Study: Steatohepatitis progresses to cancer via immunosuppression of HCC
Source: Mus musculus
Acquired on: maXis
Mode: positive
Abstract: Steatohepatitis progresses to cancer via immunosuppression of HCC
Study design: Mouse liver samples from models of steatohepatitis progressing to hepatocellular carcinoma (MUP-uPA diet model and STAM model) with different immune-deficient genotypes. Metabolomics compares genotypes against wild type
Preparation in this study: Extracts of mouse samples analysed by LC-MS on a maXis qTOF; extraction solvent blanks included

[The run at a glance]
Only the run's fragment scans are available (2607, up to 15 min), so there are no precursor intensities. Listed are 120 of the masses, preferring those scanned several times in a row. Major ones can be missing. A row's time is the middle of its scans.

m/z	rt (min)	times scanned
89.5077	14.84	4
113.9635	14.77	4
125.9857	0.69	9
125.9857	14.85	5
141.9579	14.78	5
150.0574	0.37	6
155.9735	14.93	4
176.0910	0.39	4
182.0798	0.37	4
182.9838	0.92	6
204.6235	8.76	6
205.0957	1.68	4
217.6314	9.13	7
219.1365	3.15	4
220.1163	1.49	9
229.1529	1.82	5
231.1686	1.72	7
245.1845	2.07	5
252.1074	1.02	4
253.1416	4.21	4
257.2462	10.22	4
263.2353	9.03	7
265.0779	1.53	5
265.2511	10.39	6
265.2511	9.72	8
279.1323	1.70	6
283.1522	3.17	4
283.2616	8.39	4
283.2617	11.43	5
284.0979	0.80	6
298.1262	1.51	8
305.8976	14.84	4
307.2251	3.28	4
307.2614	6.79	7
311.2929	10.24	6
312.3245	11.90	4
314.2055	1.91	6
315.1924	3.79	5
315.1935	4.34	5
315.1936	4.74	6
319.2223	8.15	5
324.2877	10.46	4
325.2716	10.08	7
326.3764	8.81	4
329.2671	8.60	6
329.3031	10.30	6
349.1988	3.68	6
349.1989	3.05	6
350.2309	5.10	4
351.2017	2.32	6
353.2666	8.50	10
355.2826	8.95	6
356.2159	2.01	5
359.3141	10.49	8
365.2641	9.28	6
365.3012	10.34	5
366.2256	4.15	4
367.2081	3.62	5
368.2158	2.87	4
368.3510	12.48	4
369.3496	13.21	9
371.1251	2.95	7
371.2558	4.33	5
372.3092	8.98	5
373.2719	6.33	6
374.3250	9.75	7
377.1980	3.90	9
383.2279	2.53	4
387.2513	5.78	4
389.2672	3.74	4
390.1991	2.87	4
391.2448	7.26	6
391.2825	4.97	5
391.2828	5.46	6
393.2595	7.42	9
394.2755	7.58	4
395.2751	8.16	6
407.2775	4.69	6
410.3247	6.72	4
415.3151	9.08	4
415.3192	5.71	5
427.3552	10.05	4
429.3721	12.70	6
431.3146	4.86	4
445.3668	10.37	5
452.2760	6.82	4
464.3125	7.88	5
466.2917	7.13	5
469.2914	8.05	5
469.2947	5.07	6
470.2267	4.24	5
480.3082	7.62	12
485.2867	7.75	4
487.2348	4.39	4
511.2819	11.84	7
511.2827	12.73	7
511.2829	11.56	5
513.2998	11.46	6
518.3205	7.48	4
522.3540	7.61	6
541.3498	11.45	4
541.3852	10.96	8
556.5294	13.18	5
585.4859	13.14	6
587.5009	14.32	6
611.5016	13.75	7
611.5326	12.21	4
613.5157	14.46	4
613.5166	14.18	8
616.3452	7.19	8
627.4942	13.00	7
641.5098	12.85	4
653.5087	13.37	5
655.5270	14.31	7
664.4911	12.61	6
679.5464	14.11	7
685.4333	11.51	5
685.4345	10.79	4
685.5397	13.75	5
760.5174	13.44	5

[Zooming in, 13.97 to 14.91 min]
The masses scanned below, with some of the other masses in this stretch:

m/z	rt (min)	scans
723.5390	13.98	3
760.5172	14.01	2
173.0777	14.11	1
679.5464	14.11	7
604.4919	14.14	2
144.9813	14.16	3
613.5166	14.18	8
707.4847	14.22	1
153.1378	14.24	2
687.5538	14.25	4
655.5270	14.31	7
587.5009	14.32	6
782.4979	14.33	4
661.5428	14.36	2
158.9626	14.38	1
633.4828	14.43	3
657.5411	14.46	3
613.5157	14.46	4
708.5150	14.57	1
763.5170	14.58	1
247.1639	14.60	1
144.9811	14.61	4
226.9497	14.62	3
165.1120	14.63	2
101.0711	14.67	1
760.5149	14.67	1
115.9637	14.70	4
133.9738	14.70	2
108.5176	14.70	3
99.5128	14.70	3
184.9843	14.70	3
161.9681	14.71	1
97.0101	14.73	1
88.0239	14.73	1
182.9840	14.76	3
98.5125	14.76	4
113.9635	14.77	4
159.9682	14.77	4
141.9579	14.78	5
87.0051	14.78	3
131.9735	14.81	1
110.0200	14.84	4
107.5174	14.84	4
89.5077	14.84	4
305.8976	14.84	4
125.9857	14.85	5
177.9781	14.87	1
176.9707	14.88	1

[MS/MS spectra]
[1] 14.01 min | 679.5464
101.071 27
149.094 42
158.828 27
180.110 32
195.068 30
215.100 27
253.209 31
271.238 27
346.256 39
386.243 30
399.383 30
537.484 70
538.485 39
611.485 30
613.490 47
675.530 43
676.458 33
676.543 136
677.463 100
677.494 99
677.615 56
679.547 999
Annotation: Precursor loses C5H8 to 611.485. By mass alone: 101.071 C4H9N2O+. No confident formula. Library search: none.

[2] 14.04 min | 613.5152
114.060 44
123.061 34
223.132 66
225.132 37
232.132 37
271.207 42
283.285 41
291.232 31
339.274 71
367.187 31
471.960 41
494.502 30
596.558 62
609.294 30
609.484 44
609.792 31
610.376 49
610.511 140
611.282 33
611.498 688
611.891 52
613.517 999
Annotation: Tentative composition C40H69O4+. This scan alone may not settle the call.

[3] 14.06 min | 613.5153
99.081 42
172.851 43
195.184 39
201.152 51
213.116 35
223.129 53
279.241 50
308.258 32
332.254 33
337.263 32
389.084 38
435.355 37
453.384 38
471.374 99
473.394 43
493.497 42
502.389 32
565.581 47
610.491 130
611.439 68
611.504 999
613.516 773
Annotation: Tentative composition C40H69O4+. This scan alone may not settle the call.

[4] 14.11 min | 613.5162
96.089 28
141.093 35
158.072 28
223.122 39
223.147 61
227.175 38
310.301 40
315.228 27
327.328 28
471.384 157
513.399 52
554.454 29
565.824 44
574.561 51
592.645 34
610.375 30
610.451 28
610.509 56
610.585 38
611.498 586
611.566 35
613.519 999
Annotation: Tentative composition C40H69O4+. This scan alone may not settle the call.

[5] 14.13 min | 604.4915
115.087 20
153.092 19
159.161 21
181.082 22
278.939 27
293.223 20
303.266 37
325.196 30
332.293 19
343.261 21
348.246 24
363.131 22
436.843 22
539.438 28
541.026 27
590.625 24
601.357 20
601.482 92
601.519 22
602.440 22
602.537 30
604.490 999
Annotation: By mass alone: 159.161 C7H19N4+, 115.087 C5H11N2O+. No confident formula. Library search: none.

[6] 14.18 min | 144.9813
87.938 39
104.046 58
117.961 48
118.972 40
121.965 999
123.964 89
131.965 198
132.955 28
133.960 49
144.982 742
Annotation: Likely inorganic or metal-containing ion. (p = 0.80)

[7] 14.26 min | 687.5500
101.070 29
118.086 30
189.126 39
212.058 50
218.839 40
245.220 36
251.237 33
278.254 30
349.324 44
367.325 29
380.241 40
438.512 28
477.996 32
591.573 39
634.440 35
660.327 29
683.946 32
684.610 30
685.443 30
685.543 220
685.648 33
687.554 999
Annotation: By mass alone: 118.086 C5H12NO2+, 101.070 C4H9N2O+. No confident formula. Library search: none.

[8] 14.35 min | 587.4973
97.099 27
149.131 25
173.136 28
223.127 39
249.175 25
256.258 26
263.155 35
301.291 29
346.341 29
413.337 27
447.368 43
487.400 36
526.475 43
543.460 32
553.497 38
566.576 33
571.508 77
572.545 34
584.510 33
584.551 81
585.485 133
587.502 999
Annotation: Tentative composition C38H67O4+. This scan alone may not settle the call.

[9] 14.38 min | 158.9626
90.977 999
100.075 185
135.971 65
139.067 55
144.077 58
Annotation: Likely salt cluster ion. This scan alone may not settle the call. (p = 0.95)

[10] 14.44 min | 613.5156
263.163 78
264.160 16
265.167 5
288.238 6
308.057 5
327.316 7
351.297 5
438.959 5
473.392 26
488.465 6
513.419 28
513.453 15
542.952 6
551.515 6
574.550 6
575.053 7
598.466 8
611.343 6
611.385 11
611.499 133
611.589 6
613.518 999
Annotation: Tentative composition C40H69O4+. This scan alone may not settle the call.

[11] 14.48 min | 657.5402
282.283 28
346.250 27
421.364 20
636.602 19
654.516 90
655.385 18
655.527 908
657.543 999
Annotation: Tentative composition C40H74NaO5+. This scan alone may not settle the call.

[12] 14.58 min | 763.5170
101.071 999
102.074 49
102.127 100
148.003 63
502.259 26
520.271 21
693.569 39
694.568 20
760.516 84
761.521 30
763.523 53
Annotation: By mass alone: 102.127 C6H16N+, 101.071 C4H9N2O+. No confident formula. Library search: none.

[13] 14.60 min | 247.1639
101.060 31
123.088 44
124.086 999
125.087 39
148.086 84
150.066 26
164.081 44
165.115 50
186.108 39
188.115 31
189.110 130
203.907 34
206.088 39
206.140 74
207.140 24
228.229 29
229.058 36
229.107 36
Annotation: Ion formula C12H19N6+; adduct and structure open. This scan alone may not settle the call. (p = 0.93).
Peak assignments:
  206.140 C10H16N5+ (loss of C2H3N)
  148.086 C8H10N3+ (loss of C4H9N3)
  124.086 C6H10N3+

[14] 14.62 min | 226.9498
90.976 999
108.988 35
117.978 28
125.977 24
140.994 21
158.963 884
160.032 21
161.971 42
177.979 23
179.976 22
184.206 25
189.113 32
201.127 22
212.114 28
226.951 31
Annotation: Likely salt cluster ion. This scan alone may not settle the call. (p = 0.95)

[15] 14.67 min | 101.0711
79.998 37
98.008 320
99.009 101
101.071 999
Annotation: Ion formula C4H9N2O+; adduct and structure open. This scan alone may not settle the call.

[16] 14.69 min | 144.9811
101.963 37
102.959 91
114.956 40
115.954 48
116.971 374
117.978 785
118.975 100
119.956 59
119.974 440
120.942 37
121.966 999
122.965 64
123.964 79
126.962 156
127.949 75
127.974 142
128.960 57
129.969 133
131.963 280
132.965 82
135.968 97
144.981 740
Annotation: Likely inorganic or metal-containing ion. (p = 0.80)

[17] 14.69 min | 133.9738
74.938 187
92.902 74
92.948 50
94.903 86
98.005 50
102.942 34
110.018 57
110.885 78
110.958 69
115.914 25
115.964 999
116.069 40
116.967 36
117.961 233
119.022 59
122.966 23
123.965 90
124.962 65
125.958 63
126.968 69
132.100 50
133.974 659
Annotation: Likely inorganic or metal-containing ion. (p = 0.80)

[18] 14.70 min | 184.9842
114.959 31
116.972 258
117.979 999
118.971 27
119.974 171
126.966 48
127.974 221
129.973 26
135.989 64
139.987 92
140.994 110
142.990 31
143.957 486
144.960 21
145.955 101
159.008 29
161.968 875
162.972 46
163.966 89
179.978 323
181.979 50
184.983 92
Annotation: Likely inorganic or metal-containing ion. (p = 0.80)

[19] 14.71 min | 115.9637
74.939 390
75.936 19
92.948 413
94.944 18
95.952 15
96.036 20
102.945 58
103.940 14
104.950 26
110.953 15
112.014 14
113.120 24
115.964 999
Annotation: Likely inorganic or metal-containing ion. (p = 0.80)

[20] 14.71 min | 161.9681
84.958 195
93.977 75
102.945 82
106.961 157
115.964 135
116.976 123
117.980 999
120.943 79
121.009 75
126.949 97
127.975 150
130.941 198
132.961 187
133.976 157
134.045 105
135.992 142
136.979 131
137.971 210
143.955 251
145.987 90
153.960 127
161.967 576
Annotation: Likely inorganic or metal-containing ion. This scan alone may not settle the call. (p = 0.78)

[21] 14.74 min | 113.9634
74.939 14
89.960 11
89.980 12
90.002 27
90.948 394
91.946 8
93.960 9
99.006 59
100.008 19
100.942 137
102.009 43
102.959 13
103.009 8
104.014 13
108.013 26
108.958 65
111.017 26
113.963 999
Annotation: Likely inorganic or metal-containing ion. (p = 0.80)

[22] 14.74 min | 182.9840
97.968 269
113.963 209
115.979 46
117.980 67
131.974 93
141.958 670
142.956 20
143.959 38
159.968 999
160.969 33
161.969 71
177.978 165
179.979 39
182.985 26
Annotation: Likely inorganic or metal-containing ion. (p = 0.80)

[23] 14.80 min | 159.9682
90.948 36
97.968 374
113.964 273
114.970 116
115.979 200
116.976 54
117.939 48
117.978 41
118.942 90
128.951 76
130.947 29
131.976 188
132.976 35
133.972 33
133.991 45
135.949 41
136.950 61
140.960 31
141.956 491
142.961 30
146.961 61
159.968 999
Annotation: Likely inorganic or metal-containing ion. (p = 0.80)

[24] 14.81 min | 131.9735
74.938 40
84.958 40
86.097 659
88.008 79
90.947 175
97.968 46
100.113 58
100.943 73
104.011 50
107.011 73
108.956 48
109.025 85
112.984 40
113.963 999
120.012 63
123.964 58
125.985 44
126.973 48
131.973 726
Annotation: Likely iron adduct ion: FeC2H6NO2+. (p = 0.95)

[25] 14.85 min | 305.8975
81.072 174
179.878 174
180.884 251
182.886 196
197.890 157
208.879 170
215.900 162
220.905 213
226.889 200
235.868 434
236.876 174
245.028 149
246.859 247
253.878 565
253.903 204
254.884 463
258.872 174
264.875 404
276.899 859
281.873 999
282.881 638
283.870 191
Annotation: Likely inorganic or metal-containing ion. This scan alone may not settle the call. (p = 0.78)

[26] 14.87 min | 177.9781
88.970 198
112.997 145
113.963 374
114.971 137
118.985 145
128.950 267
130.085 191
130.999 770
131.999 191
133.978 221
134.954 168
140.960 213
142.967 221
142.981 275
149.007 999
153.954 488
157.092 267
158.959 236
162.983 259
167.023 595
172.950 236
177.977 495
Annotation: Precursor loses CH2O2 + H2O to 113.963. No confident formula. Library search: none.

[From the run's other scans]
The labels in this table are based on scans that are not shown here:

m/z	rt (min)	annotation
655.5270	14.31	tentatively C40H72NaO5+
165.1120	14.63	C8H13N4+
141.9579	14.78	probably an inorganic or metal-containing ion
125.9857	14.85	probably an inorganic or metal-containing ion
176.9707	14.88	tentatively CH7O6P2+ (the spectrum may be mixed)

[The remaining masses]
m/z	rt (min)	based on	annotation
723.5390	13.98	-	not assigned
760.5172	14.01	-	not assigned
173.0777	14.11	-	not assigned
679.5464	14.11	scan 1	not assigned
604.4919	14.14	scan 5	not assigned
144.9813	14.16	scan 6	probably an inorganic or metal-containing ion
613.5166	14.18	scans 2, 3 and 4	tentatively C40H69O4+
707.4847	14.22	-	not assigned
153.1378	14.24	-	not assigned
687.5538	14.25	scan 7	not assigned
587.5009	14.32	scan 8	tentatively C38H67O4+
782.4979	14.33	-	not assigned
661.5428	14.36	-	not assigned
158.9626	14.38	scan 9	probably a salt cluster ion
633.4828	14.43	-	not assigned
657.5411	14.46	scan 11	tentatively C40H74NaO5+
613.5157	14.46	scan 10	tentatively C40H69O4+
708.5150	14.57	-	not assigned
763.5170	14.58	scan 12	not assigned
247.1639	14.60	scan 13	probably C12H19N6+
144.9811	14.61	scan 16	probably an inorganic or metal-containing ion
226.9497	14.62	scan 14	probably a salt cluster ion
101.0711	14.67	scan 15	probably C4H9N2O+
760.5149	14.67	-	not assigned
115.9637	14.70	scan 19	probably an inorganic or metal-containing ion
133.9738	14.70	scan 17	probably an inorganic or metal-containing ion
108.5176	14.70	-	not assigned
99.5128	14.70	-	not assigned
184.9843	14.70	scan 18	probably an inorganic or metal-containing ion
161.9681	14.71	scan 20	probably an inorganic or metal-containing ion
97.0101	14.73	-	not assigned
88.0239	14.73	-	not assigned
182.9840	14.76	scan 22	probably an inorganic or metal-containing ion
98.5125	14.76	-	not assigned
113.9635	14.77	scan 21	probably an inorganic or metal-containing ion
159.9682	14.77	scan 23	probably an inorganic or metal-containing ion
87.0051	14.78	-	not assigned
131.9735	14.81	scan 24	probably an iron adduct ion
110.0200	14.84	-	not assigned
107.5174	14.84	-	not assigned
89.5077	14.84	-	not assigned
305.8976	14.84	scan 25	probably an inorganic or metal-containing ion
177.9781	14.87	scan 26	not assigned